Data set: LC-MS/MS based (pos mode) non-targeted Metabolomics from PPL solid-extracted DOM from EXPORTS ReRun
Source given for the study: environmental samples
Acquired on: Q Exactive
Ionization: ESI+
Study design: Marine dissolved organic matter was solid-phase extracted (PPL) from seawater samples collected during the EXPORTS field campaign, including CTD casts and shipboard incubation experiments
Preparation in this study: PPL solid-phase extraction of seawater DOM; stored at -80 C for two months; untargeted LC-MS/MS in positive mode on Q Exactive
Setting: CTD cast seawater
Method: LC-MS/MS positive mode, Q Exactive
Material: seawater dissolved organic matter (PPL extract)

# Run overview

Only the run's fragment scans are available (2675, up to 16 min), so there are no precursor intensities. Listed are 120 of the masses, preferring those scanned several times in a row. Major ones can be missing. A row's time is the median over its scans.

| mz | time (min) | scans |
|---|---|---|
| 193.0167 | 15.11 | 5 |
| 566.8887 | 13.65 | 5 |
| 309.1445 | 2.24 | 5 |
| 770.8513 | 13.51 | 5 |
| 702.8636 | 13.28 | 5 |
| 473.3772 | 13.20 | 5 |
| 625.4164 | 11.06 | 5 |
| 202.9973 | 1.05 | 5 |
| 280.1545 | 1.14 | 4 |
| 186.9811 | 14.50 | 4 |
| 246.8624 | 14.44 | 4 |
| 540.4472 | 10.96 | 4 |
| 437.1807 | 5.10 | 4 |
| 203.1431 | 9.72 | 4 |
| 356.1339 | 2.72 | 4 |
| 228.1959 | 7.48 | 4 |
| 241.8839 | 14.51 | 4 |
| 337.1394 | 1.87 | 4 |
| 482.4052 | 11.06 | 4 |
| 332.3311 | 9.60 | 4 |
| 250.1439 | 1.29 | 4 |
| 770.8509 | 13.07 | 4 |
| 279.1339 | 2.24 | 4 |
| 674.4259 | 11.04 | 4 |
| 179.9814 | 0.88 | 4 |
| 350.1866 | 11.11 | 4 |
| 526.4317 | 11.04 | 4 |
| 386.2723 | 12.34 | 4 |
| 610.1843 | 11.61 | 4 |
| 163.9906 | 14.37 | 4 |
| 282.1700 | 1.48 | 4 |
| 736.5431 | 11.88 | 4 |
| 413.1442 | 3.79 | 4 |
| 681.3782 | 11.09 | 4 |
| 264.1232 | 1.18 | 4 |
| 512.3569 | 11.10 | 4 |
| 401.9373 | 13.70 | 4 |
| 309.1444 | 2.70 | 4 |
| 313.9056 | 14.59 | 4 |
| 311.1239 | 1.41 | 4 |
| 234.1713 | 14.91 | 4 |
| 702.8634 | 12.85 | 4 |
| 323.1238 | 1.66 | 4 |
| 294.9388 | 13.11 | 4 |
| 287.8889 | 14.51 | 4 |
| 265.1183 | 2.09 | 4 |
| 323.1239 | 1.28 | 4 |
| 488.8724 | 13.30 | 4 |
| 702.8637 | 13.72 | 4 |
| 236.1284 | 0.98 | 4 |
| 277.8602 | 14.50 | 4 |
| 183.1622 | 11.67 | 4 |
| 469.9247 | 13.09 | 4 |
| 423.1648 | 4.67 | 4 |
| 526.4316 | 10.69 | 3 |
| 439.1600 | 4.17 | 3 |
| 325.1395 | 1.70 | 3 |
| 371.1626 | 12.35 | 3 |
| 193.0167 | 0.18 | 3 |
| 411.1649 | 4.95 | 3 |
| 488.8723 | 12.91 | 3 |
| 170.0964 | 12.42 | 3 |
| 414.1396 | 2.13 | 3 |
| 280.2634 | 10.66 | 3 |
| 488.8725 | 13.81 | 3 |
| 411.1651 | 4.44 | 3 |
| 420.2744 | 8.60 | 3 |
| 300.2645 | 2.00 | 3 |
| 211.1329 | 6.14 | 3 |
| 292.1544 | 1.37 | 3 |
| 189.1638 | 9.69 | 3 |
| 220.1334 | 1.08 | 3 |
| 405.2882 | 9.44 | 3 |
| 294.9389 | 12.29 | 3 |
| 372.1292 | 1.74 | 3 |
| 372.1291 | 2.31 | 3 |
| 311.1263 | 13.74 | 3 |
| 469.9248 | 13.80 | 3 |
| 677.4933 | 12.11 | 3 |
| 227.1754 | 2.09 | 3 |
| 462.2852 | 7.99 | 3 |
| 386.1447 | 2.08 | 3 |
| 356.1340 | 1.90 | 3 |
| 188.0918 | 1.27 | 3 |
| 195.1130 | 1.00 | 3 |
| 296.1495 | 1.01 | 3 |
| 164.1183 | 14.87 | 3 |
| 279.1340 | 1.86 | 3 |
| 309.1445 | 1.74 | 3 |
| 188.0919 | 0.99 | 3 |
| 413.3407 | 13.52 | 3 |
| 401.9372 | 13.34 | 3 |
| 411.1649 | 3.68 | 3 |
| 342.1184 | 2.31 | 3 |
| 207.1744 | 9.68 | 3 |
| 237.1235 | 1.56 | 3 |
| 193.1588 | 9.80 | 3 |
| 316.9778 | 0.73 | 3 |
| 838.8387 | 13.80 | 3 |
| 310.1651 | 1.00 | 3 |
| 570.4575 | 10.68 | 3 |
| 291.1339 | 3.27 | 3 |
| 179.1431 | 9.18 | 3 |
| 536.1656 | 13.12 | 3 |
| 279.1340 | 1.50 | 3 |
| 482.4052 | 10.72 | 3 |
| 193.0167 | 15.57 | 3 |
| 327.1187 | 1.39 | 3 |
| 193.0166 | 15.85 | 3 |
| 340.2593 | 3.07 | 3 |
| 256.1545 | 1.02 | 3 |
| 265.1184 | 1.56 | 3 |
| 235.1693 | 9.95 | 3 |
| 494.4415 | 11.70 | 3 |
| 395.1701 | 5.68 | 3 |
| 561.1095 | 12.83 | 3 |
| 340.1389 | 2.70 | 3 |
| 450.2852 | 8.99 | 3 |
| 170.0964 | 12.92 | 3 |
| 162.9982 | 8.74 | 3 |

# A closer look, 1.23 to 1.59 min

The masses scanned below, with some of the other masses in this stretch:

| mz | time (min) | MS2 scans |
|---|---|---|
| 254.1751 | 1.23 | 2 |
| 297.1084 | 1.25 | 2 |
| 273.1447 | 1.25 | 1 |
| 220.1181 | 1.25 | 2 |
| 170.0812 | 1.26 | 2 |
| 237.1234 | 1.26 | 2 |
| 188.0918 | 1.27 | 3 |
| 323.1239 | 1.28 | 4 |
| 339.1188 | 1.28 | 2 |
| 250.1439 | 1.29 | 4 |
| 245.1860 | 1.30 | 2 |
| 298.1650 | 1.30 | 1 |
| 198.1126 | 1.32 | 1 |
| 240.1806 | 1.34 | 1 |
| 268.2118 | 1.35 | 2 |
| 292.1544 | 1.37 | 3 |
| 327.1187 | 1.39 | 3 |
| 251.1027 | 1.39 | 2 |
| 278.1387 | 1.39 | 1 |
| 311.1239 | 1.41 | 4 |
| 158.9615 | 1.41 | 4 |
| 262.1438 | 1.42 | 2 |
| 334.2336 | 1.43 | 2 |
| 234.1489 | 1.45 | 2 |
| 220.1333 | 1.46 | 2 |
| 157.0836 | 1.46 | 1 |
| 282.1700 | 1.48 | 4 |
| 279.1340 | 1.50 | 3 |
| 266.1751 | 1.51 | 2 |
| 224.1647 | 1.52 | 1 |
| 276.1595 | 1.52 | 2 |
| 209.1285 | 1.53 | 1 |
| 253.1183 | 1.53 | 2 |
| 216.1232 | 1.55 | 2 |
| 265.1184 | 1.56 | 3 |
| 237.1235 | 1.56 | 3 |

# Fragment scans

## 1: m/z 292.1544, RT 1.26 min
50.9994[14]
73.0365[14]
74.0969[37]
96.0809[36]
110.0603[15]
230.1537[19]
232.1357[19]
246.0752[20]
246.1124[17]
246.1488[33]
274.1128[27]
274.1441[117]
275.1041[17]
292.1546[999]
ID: C16H22NO4+; most likely C16H21NO4 as [M+H]+. No structure assigned.
Ranked candidates for C16H21NO4 [M+H]+: O=C1CC2CC3C(=O)C4(O)N5CCCC13C4(C2)C(O)CC5: 0.17 | O=C1C=C2C(O)(CCCN3CCC4=CCC(O)CC423)CO1: 0.12 | not listed: 0.71
Peak assignments: m/z 292.1546 C16H22NO4+ (precursor) | m/z 274.1441 C16H20NO3+ (H2O lost) | m/z 246.1488 C15H20NO2+ (CH2O2 lost) | m/z 246.1124 C14H16NO3+ (C2H6O lost) | m/z 230.1537 C15H20NO+ (CH2O3 lost) | m/z 110.0603 C6H8NO+ | m/z 96.0809 C6H10N+ | m/z 74.0969 C4H12N+

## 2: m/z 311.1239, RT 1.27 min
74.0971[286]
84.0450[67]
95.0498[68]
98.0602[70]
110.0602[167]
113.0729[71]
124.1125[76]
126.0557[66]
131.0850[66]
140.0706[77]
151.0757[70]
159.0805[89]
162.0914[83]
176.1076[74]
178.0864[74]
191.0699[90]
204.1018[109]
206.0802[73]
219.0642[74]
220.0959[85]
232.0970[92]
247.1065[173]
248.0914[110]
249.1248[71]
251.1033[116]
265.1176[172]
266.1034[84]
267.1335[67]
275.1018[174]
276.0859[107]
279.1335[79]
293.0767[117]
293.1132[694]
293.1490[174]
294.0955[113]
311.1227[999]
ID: Ion formula C14H19N2O6+; adduct and structure open.
Peak assignments: m/z 311.1227 C14H19N2O6+ (precursor) | m/z 293.1132 C14H17N2O5+ (H2O lost) | m/z 266.1034 C13H16NO5+ (CH3NO lost) | m/z 251.1033 C12H15N2O4+ (C2H4O2 lost) | m/z 249.1248 C13H17N2O3+ (CH2O3 lost) | m/z 248.0914 C13H14NO4+ (CH5NO2 lost) | m/z 232.0970 C13H14NO3+ (CH5NO3 lost) | m/z 204.1018 C12H14NO2+ | m/z 191.0699 C11H11O3+ | m/z 178.0864 C10H12NO2+ | m/z 176.1076 C11H14NO+ | m/z 162.0914 C10H12NO+ | m/z 159.0805 C11H11O+ | m/z 151.0757 C9H11O2+ | m/z 140.0706 C7H10NO2+ | m/z 131.0850 C10H11+ | m/z 126.0557 C6H8NO2+ | m/z 124.1125 C8H14N+ | m/z 110.0602 C6H8NO+ | m/z 98.0602 C5H8NO+ | m/z 95.0498 C6H7O+ | m/z 84.0450 C4H6NO+ | m/z 74.0971 C4H12N+

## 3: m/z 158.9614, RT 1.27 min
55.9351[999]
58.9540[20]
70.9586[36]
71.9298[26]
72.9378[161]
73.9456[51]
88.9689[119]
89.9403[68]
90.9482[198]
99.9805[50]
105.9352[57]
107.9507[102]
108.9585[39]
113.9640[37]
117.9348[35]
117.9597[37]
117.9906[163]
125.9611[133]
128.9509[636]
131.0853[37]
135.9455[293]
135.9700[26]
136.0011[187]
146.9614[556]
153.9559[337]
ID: Reads as salt cluster ion.

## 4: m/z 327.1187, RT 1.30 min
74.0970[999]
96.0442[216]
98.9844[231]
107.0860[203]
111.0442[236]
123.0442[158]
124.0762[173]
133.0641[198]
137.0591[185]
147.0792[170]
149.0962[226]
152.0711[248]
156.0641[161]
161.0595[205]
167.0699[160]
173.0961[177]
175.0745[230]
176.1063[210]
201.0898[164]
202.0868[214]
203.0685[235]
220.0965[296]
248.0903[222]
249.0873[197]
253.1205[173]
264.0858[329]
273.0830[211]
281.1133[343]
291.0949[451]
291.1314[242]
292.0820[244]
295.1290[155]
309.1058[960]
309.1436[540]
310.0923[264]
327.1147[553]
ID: Tentative composition C14H19N2O7+.
Peak assignments: m/z 310.0923 C14H16NO7+ (NH3 lost) | m/z 292.0820 C14H14NO6+ (H2O + NH3 lost) | m/z 281.1133 C13H17N2O5+ (CH2O2 lost) | m/z 249.0873 C12H13N2O4+ (C2H6O3 lost) | m/z 220.0965 C12H14NO3+ | m/z 202.0868 C12H12NO2+ | m/z 173.0961 C12H13O+ | m/z 167.0699 C9H11O3+ | m/z 161.0595 C10H9O2+ | m/z 152.0711 C8H10NO2+ | m/z 149.0962 C10H13O+ | m/z 137.0591 C8H9O2+ | m/z 124.0762 C7H10NO+ | m/z 123.0442 C7H7O2+ | m/z 111.0442 C6H7O2+ | m/z 107.0860 C8H11+ | m/z 96.0442 C5H6NO+ | m/z 74.0970 C4H12N+

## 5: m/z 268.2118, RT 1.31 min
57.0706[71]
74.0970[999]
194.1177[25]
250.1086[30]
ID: Tentative composition C12H30NO5+.
Peak assignments: m/z 57.0706 C4H9+

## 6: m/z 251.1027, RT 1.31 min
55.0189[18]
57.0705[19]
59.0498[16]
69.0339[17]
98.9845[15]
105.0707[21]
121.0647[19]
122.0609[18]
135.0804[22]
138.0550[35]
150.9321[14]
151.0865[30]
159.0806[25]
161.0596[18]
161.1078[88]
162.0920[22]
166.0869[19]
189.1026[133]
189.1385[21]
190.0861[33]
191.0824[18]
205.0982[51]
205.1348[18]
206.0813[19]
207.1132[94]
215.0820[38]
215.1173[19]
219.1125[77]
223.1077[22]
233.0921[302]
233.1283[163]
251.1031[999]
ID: Ion formula C12H15N2O4+; adduct and structure open.
Peak assignments: m/z 251.1031 C12H15N2O4+ (precursor) | m/z 233.0921 C12H13N2O3+ (H2O lost) | m/z 223.1077 C11H15N2O3+ (CO lost) | m/z 215.0820 C12H11N2O2+ (2 H2O lost) | m/z 207.1132 C11H15N2O2+ (CO2 lost) | m/z 206.0813 C11H12NO3+ (CH3NO lost) | m/z 205.0982 C11H13N2O2+ (CH2O2 lost) | m/z 191.0824 C10H11N2O2+ (C2H4O2 lost) | m/z 190.0861 C11H12NO2+ (CH3NO2 lost) | m/z 189.1026 C11H13N2O+ (CH2O3 lost) | m/z 166.0869 C9H12NO2+ (C3H3NO2 lost) | m/z 162.0920 C10H12NO+ (C2H3NO3 lost) | m/z 161.1078 C10H13N2+ (C2H2O4 lost) | m/z 161.0596 C10H9O2+ (C2H6N2O2 lost) | m/z 159.0806 C11H11O+ (CH4N2O3 lost) | m/z 151.0865 C8H11N2O+ | m/z 138.0550 C7H8NO2+ | m/z 135.0804 C9H11O+ | m/z 122.0609 C7H8NO+ | m/z 121.0647 C8H9O+ | m/z 105.0707 C8H9+ | m/z 69.0339 C4H5O+ | m/z 59.0498 C3H7O+ | m/z 57.0705 C4H9+ | m/z 55.0189 C3H3O+

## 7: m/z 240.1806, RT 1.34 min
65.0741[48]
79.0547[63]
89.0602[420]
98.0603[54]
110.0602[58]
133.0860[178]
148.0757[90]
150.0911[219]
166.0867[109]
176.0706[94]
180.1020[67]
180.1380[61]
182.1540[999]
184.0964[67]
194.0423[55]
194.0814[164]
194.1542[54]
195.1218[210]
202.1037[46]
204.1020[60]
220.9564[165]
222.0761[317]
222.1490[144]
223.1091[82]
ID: Tentative composition C10H26NO5+.

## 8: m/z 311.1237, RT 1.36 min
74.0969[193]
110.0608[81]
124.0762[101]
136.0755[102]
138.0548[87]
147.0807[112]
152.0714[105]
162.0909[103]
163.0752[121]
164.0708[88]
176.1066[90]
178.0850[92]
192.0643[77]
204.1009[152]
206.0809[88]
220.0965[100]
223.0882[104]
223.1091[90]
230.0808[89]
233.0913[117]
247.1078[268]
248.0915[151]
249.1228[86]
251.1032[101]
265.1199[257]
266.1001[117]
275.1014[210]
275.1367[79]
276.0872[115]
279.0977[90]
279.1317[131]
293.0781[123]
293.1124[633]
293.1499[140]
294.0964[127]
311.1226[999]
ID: C14H19N2O6+; most likely C14H18N2O6 as [M+H]+. No structure assigned.

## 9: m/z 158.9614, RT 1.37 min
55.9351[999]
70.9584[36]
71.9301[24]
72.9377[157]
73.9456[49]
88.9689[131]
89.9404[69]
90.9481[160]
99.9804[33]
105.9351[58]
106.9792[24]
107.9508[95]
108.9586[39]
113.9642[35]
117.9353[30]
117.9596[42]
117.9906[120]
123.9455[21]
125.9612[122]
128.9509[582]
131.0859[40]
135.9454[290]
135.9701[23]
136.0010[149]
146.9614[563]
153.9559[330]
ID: Reads as salt cluster ion.

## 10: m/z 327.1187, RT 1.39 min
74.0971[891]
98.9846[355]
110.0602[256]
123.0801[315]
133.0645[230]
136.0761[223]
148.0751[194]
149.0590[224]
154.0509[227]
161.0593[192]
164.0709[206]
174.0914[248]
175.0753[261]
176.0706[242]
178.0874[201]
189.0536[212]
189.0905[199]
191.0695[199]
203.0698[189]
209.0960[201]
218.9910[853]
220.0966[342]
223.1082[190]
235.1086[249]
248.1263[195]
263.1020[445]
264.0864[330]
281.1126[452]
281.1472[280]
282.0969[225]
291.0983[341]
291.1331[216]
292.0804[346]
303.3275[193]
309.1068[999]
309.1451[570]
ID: Tentative composition C14H19N2O7+. This scan alone may not settle the call.
Ranked candidates for C14H18N2O7 [M+H]+: Humilixanthin, O=C(O)C1=CC(=CC=NC(CCCO)C(=O)O)CC(C(=O)O)N1: 0.21 | not listed: 0.79
Peak assignments: m/z 291.0983 C14H15N2O5+ (2 H2O lost) | m/z 282.0969 C13H16NO6+ (CH3NO lost) | m/z 264.0864 C13H14NO5+ (CH5NO2 lost) | m/z 235.1086 C12H15N2O3+ (C2H4O4 lost) | m/z 223.1082 C11H15N2O3+ | m/z 220.0966 C12H14NO3+ | m/z 203.0698 C12H11O3+ | m/z 189.0905 C12H13O2+ | m/z 178.0874 C10H12NO2+ | m/z 176.0706 C10H10NO2+ | m/z 175.0753 C11H11O2+ | m/z 174.0914 C11H12NO+ | m/z 164.0709 C9H10NO2+ | m/z 161.0593 C10H9O2+ | m/z 154.0509 C7H8NO3+ | m/z 148.0751 C9H10NO+ | m/z 136.0761 C8H10NO+ | m/z 133.0645 C9H9O+ | m/z 123.0801 C8H11O+ | m/z 110.0602 C6H8NO+ | m/z 74.0971 C4H12N+

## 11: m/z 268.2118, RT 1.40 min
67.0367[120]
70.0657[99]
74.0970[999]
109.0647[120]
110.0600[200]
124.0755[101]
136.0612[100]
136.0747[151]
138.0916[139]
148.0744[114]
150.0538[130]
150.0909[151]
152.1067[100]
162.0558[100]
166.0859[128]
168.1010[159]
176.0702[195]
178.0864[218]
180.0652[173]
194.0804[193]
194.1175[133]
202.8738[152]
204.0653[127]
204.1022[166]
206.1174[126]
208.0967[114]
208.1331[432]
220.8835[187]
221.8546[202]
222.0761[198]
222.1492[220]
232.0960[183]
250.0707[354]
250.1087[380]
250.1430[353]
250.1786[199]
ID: Low-mass fragments fit 74.0970 C4H12N+, 70.0657 C4H8N+.

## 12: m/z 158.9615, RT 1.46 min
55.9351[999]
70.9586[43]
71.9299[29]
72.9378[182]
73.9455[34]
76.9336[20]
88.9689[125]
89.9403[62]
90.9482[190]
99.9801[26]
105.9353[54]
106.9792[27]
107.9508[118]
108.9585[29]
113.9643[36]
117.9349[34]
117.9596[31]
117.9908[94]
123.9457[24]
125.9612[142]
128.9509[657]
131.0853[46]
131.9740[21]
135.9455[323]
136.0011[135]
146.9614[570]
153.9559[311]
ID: Reads as salt cluster ion.

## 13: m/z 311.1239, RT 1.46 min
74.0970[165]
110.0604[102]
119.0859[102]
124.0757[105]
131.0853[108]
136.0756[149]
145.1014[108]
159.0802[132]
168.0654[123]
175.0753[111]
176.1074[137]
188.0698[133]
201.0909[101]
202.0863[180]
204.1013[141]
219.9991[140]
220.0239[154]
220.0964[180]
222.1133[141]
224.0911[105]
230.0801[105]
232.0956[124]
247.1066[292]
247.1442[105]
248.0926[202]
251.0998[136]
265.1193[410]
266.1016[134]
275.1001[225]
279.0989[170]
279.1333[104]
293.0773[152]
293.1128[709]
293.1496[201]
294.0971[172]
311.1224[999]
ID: Mass differences fit NH3 to 294.0971, H2O to 293.1128, CH4O to 279.0989, CH2O2 to 265.1193. Low-mass fragments fit 168.0654 C8H10NO3+, 145.1014 C11H13+, 136.0756 C8H10NO+, 131.0853 C10H11+, 124.0757 C7H10NO+, 119.0859 C9H11+, 110.0604 C6H8NO+, 74.0970 C4H12N+.

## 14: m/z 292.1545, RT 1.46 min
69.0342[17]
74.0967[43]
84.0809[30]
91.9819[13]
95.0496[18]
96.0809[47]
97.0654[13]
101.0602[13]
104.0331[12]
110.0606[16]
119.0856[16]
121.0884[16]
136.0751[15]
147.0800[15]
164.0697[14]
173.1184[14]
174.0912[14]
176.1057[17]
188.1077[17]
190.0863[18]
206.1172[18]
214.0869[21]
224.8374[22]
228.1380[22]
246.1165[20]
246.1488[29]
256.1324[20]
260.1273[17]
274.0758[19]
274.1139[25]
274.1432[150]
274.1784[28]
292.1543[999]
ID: C16H22NO4+; most likely C16H21NO4 as [M+H]+. No structure assigned.
Ranked candidates for C16H21NO4 [M+H]+: O=C1CC2CC3C(=O)C4(O)N5CCCC13C4(C2)C(O)CC5: 0.22 | O=C1C=C2C(O)(CCCN3CCC4=CCC(O)CC423)CO1: 0.03 | not listed: 0.75
Peak assignments: m/z 292.1543 C16H22NO4+ (precursor) | m/z 246.1488 C15H20NO2+ (CH2O2 lost) | m/z 228.1380 C15H18NO+ (CH2O2 + H2O lost) | m/z 214.0869 C13H12NO2+ | m/z 206.1172 C12H16NO2+ (C4H6O2 lost) | m/z 190.0863 C11H12NO2+ | m/z 188.1077 C12H14NO+ | m/z 174.0912 C11H12NO+ | m/z 173.1184 C9H17O3+ | m/z 147.0800 C10H11O+ | m/z 136.0751 C8H10NO+ | m/z 121.0884 C8H11N+• | m/z 119.0856 C9H11+ | m/z 110.0606 C6H8NO+ | m/z 101.0602 C5H9O2+ | m/z 97.0654 C6H9O+ | m/z 96.0809 C6H10N+ | m/z 95.0496 C6H7O+ | m/z 84.0809 C5H10N+ | m/z 74.0967 C4H12N+ | m/z 69.0342 C4H5O+

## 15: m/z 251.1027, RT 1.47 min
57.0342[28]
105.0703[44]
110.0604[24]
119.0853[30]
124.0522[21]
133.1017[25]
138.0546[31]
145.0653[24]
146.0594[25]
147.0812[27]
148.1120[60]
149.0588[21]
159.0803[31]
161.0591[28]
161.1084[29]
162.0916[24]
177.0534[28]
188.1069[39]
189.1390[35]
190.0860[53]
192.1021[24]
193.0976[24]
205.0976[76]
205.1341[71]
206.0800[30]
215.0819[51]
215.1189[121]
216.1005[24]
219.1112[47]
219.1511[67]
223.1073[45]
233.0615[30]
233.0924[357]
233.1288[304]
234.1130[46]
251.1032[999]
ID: Ion formula C12H15N2O4+; adduct and structure open.

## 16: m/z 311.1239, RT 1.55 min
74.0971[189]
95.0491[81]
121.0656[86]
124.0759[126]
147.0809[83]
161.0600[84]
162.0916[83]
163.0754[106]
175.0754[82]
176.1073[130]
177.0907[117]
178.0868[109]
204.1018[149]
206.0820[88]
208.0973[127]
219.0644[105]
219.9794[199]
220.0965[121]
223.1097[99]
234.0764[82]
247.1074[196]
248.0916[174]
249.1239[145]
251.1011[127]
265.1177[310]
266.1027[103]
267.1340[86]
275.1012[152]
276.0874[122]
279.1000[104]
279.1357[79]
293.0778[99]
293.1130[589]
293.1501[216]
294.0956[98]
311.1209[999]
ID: Mass differences fit H2O to 293.1130, H2O + NH3 to 276.0874, CH3NO to 266.1027, CH2O2 + H2O to 247.1074. Low-mass fragments fit 124.0759 C7H10NO+, 95.0491 C6H7O+.

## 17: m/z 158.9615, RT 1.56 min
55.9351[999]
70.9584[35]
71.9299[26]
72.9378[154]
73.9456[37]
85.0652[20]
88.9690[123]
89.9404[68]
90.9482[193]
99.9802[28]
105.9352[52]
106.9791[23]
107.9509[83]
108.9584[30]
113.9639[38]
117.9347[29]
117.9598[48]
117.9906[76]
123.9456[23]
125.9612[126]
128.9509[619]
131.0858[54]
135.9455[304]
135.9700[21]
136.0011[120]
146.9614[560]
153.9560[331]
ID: Reads as salt cluster ion.

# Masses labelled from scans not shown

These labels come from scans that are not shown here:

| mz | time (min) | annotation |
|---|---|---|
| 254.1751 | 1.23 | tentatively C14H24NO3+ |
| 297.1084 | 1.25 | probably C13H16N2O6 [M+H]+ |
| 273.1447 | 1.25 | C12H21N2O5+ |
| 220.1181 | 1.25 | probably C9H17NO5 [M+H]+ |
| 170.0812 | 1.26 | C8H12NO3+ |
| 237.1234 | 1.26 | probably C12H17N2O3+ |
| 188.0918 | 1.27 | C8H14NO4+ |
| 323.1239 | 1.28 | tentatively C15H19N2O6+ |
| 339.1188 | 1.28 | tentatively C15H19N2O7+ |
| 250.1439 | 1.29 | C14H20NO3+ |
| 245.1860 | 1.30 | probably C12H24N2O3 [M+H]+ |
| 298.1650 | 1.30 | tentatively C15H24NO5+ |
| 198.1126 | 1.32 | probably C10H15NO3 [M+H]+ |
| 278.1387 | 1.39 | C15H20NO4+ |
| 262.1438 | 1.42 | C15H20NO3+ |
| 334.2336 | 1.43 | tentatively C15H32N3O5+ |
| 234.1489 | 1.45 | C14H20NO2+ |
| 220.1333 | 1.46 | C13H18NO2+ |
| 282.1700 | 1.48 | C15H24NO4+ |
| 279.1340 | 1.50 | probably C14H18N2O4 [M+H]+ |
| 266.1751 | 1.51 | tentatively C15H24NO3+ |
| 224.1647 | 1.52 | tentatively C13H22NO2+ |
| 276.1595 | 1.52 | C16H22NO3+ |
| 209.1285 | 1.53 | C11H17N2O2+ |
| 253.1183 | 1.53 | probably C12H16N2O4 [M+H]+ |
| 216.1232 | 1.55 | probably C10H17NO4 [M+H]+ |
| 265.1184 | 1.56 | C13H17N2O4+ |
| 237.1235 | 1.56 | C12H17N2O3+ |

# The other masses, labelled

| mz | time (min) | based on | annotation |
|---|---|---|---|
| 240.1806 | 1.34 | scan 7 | tentatively C10H26NO5+ |
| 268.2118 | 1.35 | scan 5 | tentatively C12H30NO5+ |
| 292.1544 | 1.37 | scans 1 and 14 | probably C16H21NO4 [M+H]+ |
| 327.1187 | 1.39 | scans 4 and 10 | tentatively C14H19N2O7+ |
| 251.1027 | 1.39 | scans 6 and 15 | C12H15N2O4+ |
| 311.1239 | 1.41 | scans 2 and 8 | probably C14H18N2O6 [M+H]+ |
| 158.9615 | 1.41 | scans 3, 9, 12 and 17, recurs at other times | probably a salt cluster ion (perhaps background, or a peak's tail) |
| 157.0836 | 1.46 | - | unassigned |